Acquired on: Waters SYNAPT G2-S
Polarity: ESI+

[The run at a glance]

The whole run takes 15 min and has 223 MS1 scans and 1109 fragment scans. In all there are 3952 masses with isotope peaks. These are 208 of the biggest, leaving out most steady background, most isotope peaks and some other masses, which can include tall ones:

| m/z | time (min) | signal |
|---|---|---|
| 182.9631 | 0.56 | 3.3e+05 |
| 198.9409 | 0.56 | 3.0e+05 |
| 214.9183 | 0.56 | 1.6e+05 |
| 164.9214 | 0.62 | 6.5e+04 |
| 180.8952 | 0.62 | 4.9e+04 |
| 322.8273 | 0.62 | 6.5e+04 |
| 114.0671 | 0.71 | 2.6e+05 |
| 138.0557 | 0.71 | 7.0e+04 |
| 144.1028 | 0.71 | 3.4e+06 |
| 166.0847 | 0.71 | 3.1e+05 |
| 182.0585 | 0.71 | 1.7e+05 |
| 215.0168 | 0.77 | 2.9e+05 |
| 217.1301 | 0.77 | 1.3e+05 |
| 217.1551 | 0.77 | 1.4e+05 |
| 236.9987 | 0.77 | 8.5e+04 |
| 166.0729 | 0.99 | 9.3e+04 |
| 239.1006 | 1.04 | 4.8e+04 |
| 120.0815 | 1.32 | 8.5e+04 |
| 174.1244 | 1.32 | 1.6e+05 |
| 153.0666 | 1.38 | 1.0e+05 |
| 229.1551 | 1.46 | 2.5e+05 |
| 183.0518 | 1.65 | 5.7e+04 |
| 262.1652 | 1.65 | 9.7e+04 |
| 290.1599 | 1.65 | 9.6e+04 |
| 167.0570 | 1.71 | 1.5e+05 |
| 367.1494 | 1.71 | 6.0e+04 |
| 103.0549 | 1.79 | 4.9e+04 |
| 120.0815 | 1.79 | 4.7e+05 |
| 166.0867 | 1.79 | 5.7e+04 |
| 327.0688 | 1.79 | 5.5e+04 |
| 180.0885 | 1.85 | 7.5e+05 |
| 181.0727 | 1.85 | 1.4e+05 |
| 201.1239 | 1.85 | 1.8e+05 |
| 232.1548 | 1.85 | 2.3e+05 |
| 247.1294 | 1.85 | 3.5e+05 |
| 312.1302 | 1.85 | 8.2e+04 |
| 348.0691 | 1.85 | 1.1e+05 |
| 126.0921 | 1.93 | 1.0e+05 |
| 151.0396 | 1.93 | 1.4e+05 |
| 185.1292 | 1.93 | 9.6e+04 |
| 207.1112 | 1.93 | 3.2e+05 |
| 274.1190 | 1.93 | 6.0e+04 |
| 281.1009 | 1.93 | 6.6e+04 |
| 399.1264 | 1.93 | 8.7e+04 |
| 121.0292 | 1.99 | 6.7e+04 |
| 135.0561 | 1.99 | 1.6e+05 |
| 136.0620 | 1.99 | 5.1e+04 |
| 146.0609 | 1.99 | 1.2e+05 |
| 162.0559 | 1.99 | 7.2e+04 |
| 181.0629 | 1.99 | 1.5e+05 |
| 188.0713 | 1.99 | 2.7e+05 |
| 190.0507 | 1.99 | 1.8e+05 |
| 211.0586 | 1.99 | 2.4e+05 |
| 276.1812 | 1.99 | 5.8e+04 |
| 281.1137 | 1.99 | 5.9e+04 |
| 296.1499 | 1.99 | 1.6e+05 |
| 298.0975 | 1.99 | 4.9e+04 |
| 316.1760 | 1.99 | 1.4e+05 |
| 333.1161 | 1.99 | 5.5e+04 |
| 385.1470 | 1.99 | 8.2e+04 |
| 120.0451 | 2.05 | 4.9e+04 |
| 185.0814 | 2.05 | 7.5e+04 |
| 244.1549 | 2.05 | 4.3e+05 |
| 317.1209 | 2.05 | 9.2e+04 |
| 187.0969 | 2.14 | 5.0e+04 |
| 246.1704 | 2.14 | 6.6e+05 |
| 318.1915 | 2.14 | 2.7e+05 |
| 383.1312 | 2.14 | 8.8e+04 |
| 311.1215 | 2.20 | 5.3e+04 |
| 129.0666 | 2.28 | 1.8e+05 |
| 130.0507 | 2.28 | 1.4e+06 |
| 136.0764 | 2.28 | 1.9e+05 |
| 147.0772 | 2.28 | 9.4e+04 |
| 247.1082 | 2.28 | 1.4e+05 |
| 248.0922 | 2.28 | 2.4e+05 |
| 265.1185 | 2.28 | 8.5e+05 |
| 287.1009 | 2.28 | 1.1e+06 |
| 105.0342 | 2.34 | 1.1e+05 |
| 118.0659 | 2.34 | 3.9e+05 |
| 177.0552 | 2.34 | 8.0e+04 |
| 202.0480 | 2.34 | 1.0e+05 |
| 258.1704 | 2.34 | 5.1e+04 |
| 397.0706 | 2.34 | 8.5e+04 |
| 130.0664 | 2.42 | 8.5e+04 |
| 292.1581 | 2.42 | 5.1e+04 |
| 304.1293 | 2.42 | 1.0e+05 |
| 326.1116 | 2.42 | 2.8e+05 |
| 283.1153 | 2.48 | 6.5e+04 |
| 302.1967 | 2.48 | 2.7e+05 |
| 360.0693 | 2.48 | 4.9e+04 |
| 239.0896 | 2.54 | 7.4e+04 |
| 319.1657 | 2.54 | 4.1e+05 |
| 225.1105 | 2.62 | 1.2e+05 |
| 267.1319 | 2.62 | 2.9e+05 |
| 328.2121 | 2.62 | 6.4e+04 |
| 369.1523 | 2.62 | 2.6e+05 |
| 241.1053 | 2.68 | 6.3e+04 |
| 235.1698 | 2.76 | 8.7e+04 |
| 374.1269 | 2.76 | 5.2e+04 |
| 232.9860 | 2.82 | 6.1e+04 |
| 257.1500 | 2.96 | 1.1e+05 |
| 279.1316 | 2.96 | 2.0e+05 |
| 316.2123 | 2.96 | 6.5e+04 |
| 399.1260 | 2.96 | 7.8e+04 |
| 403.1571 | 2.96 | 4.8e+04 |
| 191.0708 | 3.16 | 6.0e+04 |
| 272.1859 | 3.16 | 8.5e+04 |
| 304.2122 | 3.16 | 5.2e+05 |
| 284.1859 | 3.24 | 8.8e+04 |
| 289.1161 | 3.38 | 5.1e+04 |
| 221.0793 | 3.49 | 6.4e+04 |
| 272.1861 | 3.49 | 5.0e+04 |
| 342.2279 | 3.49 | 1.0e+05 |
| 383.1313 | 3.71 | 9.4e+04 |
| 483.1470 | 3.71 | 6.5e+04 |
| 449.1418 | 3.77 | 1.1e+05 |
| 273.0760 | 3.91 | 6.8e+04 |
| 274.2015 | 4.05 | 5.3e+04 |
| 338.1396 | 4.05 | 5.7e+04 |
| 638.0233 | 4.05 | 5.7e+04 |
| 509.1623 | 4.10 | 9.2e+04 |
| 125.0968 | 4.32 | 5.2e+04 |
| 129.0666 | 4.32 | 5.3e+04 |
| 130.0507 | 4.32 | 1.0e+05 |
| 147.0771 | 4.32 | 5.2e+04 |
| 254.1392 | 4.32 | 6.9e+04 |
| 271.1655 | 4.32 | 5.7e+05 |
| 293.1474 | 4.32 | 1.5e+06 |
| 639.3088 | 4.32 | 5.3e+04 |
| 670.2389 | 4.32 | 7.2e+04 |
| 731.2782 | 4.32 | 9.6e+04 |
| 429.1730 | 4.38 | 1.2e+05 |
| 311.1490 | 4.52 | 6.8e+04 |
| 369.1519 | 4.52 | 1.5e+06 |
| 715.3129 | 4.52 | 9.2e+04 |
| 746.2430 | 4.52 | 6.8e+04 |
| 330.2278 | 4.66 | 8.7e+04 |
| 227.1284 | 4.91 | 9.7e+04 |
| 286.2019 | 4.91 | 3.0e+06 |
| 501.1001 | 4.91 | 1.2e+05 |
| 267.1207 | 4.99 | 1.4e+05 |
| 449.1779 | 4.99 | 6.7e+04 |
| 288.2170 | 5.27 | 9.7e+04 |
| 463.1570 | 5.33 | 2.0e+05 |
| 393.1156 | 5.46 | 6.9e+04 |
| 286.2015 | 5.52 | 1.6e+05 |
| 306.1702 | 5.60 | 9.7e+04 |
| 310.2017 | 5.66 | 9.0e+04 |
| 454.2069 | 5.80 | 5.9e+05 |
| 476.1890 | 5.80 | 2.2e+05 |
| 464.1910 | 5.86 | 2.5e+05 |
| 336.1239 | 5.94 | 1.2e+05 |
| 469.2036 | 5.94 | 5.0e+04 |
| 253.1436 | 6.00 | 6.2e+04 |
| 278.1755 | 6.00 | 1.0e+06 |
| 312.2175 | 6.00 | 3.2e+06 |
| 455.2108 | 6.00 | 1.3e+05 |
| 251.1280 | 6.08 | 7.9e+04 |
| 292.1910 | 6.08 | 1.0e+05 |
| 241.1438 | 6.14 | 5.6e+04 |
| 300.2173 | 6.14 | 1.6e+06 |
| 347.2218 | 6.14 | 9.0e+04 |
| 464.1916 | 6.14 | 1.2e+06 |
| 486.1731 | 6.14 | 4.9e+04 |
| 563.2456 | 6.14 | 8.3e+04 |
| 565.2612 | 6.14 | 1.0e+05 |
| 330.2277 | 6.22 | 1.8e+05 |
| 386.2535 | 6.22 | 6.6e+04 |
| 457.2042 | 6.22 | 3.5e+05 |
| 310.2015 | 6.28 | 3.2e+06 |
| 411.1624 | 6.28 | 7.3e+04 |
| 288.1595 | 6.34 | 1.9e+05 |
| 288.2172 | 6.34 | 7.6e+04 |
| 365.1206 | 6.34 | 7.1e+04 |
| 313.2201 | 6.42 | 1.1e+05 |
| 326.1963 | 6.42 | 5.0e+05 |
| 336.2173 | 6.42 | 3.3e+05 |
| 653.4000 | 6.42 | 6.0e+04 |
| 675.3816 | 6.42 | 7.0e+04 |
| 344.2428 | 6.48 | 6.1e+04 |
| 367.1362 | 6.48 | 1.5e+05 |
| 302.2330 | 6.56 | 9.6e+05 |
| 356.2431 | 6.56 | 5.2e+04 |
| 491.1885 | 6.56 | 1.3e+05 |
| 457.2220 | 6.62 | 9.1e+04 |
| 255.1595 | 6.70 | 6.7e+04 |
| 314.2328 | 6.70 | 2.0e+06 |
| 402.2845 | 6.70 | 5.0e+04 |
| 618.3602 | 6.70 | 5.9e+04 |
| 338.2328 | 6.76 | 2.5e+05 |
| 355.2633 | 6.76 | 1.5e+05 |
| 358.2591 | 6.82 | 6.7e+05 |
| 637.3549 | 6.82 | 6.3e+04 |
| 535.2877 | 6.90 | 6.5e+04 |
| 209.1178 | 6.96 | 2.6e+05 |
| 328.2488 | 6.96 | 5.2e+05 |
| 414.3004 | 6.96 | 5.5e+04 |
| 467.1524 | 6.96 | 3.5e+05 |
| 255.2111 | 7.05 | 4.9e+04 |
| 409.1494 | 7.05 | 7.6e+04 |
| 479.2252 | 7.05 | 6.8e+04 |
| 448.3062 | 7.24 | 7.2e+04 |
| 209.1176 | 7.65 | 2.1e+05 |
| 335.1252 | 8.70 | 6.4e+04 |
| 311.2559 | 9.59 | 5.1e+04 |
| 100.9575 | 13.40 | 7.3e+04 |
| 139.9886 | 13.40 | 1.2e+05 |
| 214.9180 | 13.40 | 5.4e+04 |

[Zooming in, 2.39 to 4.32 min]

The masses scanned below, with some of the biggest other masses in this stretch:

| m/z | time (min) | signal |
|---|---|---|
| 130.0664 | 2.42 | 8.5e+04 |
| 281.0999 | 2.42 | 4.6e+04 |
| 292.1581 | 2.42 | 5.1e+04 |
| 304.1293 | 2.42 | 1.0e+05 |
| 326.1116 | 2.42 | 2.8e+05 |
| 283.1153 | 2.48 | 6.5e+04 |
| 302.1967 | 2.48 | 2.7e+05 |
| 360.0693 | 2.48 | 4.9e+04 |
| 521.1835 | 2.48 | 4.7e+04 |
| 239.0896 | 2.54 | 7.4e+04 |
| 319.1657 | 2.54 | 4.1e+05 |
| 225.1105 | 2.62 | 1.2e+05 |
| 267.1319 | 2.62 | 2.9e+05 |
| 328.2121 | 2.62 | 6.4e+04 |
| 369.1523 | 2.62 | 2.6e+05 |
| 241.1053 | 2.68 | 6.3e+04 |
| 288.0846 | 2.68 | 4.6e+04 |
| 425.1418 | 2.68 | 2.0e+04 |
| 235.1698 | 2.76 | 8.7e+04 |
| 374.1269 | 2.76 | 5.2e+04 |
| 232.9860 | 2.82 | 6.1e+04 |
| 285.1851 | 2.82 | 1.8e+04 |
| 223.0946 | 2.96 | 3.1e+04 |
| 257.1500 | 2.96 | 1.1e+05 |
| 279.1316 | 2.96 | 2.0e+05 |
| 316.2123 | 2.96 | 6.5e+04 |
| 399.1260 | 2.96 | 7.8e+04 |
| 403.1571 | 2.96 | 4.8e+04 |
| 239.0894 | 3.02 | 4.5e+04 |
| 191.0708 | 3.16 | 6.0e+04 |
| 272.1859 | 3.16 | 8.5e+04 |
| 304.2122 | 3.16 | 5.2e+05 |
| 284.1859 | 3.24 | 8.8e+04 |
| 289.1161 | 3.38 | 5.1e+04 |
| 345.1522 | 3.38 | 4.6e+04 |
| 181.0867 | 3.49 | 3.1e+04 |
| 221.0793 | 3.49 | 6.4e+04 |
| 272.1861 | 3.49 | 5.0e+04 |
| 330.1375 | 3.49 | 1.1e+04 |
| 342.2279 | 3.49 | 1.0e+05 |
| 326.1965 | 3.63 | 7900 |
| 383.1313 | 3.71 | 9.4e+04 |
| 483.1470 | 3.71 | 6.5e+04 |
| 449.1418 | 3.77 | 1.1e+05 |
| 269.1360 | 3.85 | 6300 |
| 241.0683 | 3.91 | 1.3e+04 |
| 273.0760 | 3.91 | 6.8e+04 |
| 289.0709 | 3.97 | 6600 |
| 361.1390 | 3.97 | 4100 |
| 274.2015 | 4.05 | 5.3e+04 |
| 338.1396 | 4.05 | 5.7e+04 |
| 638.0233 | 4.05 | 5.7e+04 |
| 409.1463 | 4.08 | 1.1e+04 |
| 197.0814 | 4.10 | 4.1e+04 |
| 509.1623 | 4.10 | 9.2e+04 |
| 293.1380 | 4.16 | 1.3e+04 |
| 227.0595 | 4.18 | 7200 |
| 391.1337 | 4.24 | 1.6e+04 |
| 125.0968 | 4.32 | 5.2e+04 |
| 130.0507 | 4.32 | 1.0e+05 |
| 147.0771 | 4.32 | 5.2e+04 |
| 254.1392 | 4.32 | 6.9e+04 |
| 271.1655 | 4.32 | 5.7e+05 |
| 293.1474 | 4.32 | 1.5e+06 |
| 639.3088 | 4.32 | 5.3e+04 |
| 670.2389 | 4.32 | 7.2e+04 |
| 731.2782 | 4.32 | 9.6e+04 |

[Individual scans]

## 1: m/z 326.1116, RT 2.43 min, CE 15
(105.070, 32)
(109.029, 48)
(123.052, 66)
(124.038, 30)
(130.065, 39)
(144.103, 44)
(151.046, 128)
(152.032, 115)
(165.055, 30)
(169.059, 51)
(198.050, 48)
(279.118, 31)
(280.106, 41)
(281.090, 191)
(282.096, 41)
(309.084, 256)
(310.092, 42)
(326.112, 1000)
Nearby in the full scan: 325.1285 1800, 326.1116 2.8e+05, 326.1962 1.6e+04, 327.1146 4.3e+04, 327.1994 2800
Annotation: Likely indol-3-ylacetylglutamine, NC(=O)CCC(NC(=O)Cc1c[nH]c2ccccc12)C(=O)O (C15H17N3O4, [M+Na]+). Class: Carboxylic acids and derivatives. A better scan would help confirm this.
Candidates for C15H17N3O4 [M+Na]+, with the chance of each: indol-3-ylacetylglutamine, NC(=O)CCC(NC(=O)Cc1c[nH]c2ccccc12)C(=O)O: 0.70 | NC(=O)CCC(NC(=O)Cc1cc2ccccc2[nH]1)C(=O)O: 0.03 | other: 0.27
Fragment ions: 105.070: C8H9+ | 109.029: C6H5O2+ | 123.052: C4H8N2NaO+ | 130.065: C9H8N+ indolylmethyl (quinolinium) | 144.103: C7H14NO2+ | 152.032: C5H7NNaO3+ | 165.055: C9H9O3+ | 169.059: C5H10N2NaO3+ | 280.106: C14H15N3NaO2+ (loss of CH2O2) | 281.090: C14H14N2NaO3+ (loss of CH3NO) | 309.084: C15H14N2NaO4+ (loss of NH3) | 326.112: precursor

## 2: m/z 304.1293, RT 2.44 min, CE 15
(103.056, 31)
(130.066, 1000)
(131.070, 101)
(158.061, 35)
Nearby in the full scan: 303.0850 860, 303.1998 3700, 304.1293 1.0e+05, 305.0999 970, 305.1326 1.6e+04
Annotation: Appears at about the same time as scan 1, and together they fit one molecule, C15H17N3O4, as [M+Na]+ there and [M+H]+ here. So this ion is probably C15H18N3O4+.
Candidates for C15H17N3O4 [M+H]+, with the chance of each: indol-3-ylacetylglutamine, NC(=O)CCC(NC(=O)Cc1c[nH]c2ccccc12)C(=O)O: 0.21 | NC(=O)C(CCC(=O)O)NC(=O)Cc1c[nH]c2ccccc12 (in silico): 0.03 | other: 0.76
Fragment ions: 130.066: C9H8N+

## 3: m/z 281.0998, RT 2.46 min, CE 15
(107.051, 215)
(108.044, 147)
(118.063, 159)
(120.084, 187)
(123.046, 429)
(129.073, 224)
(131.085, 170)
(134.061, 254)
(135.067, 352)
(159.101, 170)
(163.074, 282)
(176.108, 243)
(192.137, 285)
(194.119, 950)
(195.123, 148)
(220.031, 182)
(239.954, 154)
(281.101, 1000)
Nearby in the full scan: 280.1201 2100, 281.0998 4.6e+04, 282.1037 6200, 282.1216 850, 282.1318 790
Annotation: No formula scored well. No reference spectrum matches.

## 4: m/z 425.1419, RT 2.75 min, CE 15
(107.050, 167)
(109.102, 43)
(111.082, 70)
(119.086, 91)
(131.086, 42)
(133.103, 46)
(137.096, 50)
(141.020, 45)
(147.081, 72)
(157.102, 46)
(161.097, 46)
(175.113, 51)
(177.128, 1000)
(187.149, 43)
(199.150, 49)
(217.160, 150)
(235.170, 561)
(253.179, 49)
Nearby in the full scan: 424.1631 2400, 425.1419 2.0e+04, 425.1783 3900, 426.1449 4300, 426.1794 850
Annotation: Small ions: 119.086 C9H11+, 111.082 C7H11O+. No formula scored well. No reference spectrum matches.

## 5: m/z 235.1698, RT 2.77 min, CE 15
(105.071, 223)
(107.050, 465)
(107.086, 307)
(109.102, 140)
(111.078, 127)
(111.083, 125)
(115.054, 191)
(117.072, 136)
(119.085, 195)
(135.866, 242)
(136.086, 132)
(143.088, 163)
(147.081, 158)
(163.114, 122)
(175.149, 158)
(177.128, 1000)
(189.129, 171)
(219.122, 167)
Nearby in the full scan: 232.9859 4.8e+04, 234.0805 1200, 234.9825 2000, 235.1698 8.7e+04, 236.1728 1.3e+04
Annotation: The ion is C15H23O2+.
Fragment ions: 105.071: C8H9+ | 107.050: C7H7O+ | 107.086: C8H11+ | 109.102: C8H13+ | 115.054: C9H7+ | 119.085: C9H11+ | 147.081: C10H11O+ (loss of C5H12O) | 175.149: C13H19+ (loss of C2H4O2) | 177.128: C12H17O+ (loss of C3H6O) | 189.129: C13H17O+ (loss of C2H6O)

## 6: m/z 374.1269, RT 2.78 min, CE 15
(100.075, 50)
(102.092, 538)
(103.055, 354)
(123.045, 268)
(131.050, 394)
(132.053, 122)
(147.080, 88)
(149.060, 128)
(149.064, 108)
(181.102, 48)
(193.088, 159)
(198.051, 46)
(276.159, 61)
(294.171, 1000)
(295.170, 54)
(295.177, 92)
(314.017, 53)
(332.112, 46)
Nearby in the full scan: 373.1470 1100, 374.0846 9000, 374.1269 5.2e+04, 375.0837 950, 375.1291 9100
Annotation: C16H24NO7S+; most likely C16H23NO7S as [M+H]+. No structure assigned.
Candidates for C16H23NO7S [M+H]+, with the chance of each: O=C(CCCCc1ccc(O)c(OS(=O)(=O)O)c1)N1CCC(O)CC1: 0.31 | other: 0.69
Fragment ions: 100.075: C5H10NO+ | 102.092: C5H12NO+ | 103.055: C8H7+ | 123.045: C7H7O2+ | 131.050: C9H7O+ | 147.080: C10H11O+ | 149.060: C9H9O2+ | 149.064: C6H13O2S+ | 181.102: C14H13+ | 193.088: C8H17O3S+ | 276.159: C16H22NO3+ (loss of H2O4S) | 294.171: C16H24NO4+ (loss of SO3)

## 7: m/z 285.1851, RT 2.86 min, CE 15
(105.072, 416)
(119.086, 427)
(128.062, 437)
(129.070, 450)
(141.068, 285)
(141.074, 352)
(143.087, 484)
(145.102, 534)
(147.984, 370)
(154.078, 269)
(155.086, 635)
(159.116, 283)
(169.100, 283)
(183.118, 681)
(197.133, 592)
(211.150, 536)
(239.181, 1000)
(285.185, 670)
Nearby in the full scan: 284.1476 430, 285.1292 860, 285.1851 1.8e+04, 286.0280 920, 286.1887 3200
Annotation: The ion is C19H25O2+. Class: Prenol lipids.
Fragment ions: 119.086: C9H11+ | 129.070: C10H9+ | 143.087: C11H11+ | 145.102: C11H13+ | 155.086: C12H11+ | 159.116: C12H15+ | 169.100: C13H13+ | 183.118: C14H15+ | 197.133: C15H17+ (loss of C4H8O2) | 211.150: C16H19+ (loss of C3H6O2) | 239.181: C18H23+ (loss of CH2O2) | 285.185: precursor

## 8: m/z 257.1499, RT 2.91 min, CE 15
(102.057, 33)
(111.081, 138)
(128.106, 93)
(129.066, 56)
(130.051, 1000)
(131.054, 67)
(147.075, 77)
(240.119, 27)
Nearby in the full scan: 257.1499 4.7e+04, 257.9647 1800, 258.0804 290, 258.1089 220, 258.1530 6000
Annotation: C12H21N2O4+; most likely C12H20N2O4 as [M+H]+. No structure assigned. Class: Carboxylic acids and derivatives.
Candidates for C12H20N2O4 [M+H]+, with the chance of each: C=CCCCCC(=O)NC(CCC(N)=O)C(=O)O (in silico): 0.08 | N(2)-[(2E)-3-methylhex-2-enoyl]-glutamine, CCCC(C)=CC(=O)NC(CCC(N)=O)C(=O)O: 0.03 | other: 0.89
Fragment ions: 111.081: C7H11O+ | 128.106: C7H14NO+ | 129.066: C5H9N2O2+ | 130.051: C5H8NO3+

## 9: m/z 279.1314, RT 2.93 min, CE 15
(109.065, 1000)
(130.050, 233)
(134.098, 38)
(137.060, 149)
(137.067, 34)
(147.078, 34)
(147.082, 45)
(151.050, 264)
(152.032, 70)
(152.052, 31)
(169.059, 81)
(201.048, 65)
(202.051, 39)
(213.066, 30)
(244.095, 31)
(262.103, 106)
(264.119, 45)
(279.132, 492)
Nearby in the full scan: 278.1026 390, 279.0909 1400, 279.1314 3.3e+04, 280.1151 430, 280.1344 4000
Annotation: Appears at about the same time as scan 8, and the two masses fit one molecule, C12H20N2O4, as [M+H]+ there and [M+Na]+ here. That would make the ion C12H20N2NaO4+.
Fragment ions: 109.065: C7H9O+ | 130.050: C5H8NO3+ | 137.060: C8H9O2+ | 151.050: C7H7N2O2+ | 152.032: C5H7NNaO3+ | 169.059: C5H10N2NaO3+ | 262.103: C12H17NNaO4+ (loss of NH3) | 279.132: precursor

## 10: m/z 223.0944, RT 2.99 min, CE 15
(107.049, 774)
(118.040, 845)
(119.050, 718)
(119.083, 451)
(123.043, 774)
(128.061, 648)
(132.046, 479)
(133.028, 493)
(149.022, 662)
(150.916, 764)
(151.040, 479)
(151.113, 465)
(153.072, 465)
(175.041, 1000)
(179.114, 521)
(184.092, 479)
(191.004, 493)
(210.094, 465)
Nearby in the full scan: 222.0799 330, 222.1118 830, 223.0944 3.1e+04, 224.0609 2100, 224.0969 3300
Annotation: Formula candidates: C12H15O4+, score 0.69. If right, neutral C12H14O4, [M+H]+. Assuming C12H15O4+: fragments: 175.041 C10H7O3+, 151.113 C10H15O+, 151.040 C8H7O3+, 133.028 C8H5O2+, 123.043 C7H7O2+, 119.050 C8H7O+, 107.049 C7H7O+. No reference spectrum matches.

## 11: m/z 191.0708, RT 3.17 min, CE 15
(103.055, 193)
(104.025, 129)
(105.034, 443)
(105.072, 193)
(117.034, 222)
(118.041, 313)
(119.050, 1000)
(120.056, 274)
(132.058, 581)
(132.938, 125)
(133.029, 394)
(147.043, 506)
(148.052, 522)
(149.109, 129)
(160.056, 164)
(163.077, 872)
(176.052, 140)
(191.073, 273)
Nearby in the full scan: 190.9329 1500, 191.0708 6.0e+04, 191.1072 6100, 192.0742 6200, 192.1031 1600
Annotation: The ion is C11H11O3+.
Fragment ions: 103.055: C8H7+ (loss of C3H4O3) | 105.034: C7H5O+ (loss of C4H6O2) | 117.034: C8H5O+ (loss of C3H6O2) | 119.050: C8H7O+ (loss of C3H4O2) | 133.029: C8H5O2+ (loss of C3H6O) | 147.043: C9H7O2+ (loss of C2H4O) | 163.077: C10H11O2+ (loss of CO) | 191.073: precursor

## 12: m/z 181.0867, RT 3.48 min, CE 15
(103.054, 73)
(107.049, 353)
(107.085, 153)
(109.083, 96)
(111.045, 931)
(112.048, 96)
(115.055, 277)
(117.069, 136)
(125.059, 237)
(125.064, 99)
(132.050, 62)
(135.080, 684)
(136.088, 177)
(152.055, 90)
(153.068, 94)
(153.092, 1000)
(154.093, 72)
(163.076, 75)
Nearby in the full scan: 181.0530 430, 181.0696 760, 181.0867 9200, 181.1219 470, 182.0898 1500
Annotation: C10H13O3+; most likely C10H12O3 as [M+H]+. No structure assigned.
Fragment ions: 103.054: C8H7+ (loss of C2H6O3) | 107.049: C7H7O+ (loss of C3H6O2) | 107.085: C8H11+ (loss of C2H2O3) | 111.045: C6H7O2+ (loss of C4H6O) | 115.055: C9H7+ | 117.069: C9H9+ (loss of CH2O2 + H2O) | 125.059: C7H9O2+ (loss of C3H4O) | 135.080: C9H11O+ (loss of CH2O2) | 153.092: C9H13O2+ (loss of CO) | 163.076: C10H11O2+ (loss of H2O)

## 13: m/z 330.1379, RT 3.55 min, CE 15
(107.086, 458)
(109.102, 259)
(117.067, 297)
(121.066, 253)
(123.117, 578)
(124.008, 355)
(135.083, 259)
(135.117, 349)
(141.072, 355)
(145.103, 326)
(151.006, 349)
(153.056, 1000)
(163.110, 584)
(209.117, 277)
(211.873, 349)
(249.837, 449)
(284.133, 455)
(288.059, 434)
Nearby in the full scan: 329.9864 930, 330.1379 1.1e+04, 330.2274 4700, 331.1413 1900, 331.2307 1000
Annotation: C15H24NO5S+; most likely C15H23NO5S as [M+H]+. No structure assigned. Class: Carboxylic acids and derivatives. A better scan would help confirm this.
Fragment ions: 107.086: C8H11+ | 109.102: C8H13+ | 123.117: C9H15+ | 124.008: C2H6NO3S+ | 135.083: C6H15OS+ | 135.117: C10H15+ | 141.072: C8H13S+ | 145.103: C8H17S+ | 151.006: C4H7O4S+ | 209.117: C12H17O3+ | 284.133: C14H22NO3S+ (loss of CH2O2)

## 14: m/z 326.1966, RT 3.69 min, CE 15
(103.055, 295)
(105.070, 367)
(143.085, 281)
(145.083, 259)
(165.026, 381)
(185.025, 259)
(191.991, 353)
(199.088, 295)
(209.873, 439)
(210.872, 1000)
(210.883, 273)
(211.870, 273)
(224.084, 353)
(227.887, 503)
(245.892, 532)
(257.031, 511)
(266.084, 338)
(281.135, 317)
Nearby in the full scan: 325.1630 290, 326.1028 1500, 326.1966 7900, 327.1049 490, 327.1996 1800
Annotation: Small ions: 105.070 C8H9+, 103.055 C8H7+. No formula scored well. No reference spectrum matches.

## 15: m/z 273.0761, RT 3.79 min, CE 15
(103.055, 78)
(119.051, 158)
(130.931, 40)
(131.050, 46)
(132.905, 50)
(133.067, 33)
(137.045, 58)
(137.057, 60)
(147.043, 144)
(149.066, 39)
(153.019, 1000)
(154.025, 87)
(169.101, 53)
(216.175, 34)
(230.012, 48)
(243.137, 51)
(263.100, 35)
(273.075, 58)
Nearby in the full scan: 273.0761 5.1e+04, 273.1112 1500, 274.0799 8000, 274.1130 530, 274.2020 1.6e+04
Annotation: The ion is C15H13O5+.
Fragment ions: 103.055: C8H7+ | 131.050: C9H7O+ | 147.043: C9H7O2+ | 153.019: C7H5O4+ | 273.075: precursor

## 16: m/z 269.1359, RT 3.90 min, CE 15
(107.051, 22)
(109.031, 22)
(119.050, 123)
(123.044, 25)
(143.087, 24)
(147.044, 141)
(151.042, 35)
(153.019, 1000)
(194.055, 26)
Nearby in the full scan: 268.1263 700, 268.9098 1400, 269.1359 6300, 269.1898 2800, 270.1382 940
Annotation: Formula candidates: C14H21O5+, score 0.24. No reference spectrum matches. The spectrum may be mixed.

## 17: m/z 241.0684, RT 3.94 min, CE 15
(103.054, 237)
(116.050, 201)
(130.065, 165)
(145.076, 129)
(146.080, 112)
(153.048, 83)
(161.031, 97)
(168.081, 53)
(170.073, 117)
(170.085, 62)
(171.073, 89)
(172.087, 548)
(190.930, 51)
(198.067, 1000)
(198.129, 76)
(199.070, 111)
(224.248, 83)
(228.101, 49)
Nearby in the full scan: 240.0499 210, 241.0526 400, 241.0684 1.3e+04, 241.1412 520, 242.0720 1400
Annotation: Small ions: 103.054 C8H7+. No formula scored well. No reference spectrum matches.

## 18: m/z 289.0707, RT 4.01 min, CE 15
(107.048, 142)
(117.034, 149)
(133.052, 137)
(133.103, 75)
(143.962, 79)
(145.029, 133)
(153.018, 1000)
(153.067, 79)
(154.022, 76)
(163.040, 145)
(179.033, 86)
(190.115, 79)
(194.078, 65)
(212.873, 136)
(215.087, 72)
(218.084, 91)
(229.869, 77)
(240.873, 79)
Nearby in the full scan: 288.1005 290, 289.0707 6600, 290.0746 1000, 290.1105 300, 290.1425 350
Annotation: The ion is C15H13O6+. Class: Flavonoids.
Candidates for C15H12O6 [M+H]+, with the chance of each: Eriodictyol, O=C1CC(c2ccc(O)c(O)c2)Oc2cc(O)cc(O)c21: 0.21 | O=C1c2cc(O)cc(O)c2OCC1c1ccc(O)c(O)c1: 0.06 | other: 0.73
Fragment ions: 117.034: C8H5O+ | 145.029: C9H5O2+ | 153.018: C7H5O4+ | 163.040: C9H7O3+ | 179.033: C9H7O4+

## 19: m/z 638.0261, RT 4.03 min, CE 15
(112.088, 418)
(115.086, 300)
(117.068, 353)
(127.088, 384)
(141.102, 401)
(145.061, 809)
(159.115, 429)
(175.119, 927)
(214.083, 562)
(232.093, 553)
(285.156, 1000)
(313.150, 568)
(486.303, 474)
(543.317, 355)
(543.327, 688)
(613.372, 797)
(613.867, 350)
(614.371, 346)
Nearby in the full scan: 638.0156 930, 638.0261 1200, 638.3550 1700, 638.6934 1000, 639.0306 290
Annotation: Small ions: 127.088 C6H11N2O+, 115.086 C5H11N2O+. No formula scored well. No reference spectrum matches. The spectrum may be mixed.

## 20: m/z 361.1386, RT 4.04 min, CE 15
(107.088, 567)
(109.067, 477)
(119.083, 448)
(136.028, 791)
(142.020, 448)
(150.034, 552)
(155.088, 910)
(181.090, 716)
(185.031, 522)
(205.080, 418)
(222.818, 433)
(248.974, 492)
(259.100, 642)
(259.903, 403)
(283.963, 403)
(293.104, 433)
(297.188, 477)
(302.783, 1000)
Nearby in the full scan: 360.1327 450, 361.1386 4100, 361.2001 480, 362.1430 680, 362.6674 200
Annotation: Best ion formula, uncertain: C18H21N2O6+. A better scan would help confirm this.

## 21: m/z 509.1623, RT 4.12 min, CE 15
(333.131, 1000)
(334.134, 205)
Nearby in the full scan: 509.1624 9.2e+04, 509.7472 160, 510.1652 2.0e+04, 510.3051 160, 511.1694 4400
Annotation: Best ion formula, uncertain: C22H30NaO12+.
Fragment ions: 333.131: C16H22NaO6+

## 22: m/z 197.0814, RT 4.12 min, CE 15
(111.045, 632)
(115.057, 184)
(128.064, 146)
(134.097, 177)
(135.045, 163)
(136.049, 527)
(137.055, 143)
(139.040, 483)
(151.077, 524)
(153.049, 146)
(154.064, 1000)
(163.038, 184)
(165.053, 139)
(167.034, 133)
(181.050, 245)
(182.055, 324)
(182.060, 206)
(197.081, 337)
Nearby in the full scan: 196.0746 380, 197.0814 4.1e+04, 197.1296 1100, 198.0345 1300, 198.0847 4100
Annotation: The ion is C10H13O4+.
Candidates for C10H12O4 [M+H]+, with the chance of each: 4,5-dimethoxy-3,6-dimethylcyclohexa-3,5-diene-1,2-dione, COC1=C(C)C(=O)C(=O)C(C)=C1OC: 0.07 | p-Benzoquinone, 2,5-dimethoxy-3,6-dimethyl-, COC1=C(C)C(=O)C(OC)=C(C)C1=O: 0.04 | other: 0.89
Fragment ions: 111.045: C6H7O2+ (loss of C4H6O2) | 135.045: C8H7O2+ (loss of C2H6O2) | 139.040: C7H7O3+ (loss of C3H6O) | 163.038: C9H7O3+ | 167.034: C8H7O4+ (loss of C2H6) | 181.050: C9H9O4+ (loss of CH4) | 197.081: precursor

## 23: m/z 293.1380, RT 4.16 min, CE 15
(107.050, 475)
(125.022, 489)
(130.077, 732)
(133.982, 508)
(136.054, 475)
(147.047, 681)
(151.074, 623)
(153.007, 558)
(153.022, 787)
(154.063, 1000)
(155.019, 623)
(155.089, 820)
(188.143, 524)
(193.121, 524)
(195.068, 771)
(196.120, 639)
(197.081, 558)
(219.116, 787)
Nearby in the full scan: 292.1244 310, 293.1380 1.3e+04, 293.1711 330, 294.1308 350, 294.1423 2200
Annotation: Best ion formula, uncertain: C16H21O5+. A better scan would help confirm this. Much of the strong signal is not assigned to this ion.

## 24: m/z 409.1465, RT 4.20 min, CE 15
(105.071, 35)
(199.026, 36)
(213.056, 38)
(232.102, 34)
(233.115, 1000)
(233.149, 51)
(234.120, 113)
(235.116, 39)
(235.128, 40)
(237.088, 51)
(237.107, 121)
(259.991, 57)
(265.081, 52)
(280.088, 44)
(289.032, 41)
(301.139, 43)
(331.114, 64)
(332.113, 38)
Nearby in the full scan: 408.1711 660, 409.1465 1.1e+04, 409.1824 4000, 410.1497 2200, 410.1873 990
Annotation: Best ion formula, uncertain: C18H26NaO9+.
Fragment ions: 233.115: C12H18NaO3+ | 301.139: C16H22NaO4+ | 331.114: C16H20NaO6+ (loss of C2H6O3)

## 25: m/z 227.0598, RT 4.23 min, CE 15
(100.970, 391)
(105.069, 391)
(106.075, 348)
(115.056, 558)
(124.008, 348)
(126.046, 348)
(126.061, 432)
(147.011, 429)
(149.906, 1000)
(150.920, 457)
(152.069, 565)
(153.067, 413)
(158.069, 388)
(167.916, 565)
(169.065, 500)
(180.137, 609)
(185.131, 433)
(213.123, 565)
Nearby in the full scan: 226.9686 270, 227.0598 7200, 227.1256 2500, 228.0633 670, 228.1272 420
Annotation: Best ion formula, uncertain: C8H11N4O2S+. A better scan would help confirm this. Much of the strong signal is not assigned to this ion.

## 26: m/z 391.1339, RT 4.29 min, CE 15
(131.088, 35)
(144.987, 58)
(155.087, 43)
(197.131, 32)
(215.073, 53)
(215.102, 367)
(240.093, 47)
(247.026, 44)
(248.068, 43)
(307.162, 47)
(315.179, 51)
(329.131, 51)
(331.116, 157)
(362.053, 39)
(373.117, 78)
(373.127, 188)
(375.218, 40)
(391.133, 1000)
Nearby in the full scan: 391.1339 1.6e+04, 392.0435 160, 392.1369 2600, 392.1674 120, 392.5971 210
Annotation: Precursor loses C2H4O2 to 331.116, C6H8O6 to 215.102. Small ions: 155.087 C12H11+. No formula scored well. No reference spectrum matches.

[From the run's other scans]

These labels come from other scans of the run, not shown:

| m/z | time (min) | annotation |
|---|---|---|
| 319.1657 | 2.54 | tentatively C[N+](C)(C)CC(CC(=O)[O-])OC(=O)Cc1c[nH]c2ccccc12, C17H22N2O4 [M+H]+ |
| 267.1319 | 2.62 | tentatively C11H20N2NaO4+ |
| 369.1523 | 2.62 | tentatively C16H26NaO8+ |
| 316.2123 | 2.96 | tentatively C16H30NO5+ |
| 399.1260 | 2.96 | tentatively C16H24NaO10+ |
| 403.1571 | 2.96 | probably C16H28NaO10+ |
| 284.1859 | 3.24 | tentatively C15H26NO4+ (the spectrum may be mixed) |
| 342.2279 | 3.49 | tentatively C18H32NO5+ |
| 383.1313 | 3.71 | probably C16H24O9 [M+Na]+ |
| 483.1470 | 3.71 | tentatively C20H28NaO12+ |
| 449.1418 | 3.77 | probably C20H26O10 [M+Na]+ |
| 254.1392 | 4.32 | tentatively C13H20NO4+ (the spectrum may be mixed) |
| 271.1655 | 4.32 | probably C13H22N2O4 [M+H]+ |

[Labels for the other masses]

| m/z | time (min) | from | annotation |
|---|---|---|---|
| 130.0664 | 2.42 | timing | probably an in-source fragment of the molecule that gives 326.1116 (likely indol-3-ylacetylglutamine) |
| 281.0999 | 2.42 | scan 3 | unknown |
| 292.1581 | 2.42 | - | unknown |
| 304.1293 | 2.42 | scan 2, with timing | probably [M+H]+ of the molecule that gives 326.1116 (likely indol-3-ylacetylglutamine) |
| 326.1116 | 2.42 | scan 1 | likely indol-3-ylacetylglutamine, C15H17N3O4 [M+Na]+ |
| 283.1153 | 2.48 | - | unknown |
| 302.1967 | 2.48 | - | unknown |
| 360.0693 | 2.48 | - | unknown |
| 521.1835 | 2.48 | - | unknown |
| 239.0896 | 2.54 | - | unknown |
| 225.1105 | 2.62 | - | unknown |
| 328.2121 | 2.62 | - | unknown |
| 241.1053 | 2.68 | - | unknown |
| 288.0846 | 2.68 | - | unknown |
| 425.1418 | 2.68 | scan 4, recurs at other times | unknown (perhaps background, or a peak's tail) |
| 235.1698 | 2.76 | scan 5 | C15H23O2+ |
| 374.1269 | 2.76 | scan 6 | probably C16H23NO7S [M+H]+ |
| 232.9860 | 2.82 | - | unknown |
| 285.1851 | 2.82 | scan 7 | C19H25O2+ |
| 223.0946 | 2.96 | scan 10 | unknown |
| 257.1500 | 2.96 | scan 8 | probably C12H20N2O4 [M+H]+ |
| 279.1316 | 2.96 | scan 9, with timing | probably [M+Na]+ of the molecule that gives 257.1500 (C12H20N2O4) |
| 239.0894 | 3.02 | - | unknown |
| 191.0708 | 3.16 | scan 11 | C11H11O3+ |
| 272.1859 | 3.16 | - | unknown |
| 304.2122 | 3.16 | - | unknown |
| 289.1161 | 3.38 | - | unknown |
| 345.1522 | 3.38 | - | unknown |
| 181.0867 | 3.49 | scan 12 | probably C10H12O3 [M+H]+ |
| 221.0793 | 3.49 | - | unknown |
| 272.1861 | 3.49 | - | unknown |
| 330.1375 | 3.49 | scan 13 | probably C15H23NO5S [M+H]+ |
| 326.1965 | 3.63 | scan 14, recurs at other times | unknown (perhaps background, or a peak's tail) |
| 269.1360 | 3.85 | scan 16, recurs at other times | unknown (perhaps background, or a peak's tail) |
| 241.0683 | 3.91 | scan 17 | unknown |
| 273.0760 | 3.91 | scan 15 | C15H13O5+ |
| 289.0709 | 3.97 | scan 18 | C15H13O6+ |
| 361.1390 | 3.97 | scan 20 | tentatively C18H21N2O6+ |
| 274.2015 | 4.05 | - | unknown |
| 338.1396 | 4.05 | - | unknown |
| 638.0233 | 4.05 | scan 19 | unknown |
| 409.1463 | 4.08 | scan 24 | tentatively C18H26NaO9+ |
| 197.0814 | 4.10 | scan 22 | C10H13O4+ |
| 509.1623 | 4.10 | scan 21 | tentatively C22H30NaO12+ |
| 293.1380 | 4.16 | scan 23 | tentatively C16H21O5+ (the spectrum may be mixed) |
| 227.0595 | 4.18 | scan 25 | tentatively C8H11N4O2S+ (the spectrum may be mixed) |
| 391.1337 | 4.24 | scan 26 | unknown |
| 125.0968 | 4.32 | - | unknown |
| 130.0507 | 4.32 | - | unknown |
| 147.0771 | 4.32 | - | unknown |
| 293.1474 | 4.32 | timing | probably [M+Na]+ of the molecule that gives 271.1655 (C13H22N2O4) |
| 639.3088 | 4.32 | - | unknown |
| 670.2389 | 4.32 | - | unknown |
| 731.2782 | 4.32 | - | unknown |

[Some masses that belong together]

- At 2.42 min, 3 masses probably come from one molecule, likely indol-3-ylacetylglutamine (C15H17N3O4): 326.1116 [M+Na]+, 304.1293 [M+H]+ and 130.0664 fragment.
- At 2.96 min, 2 masses probably come from one molecule, C12H20N2O4: 257.1500 [M+H]+ and 279.1316 [M+Na]+.
- At 4.32 min, 2 masses probably come from one molecule, C13H22N2O4: 271.1655 [M+H]+ and 293.1474 [M+Na]+.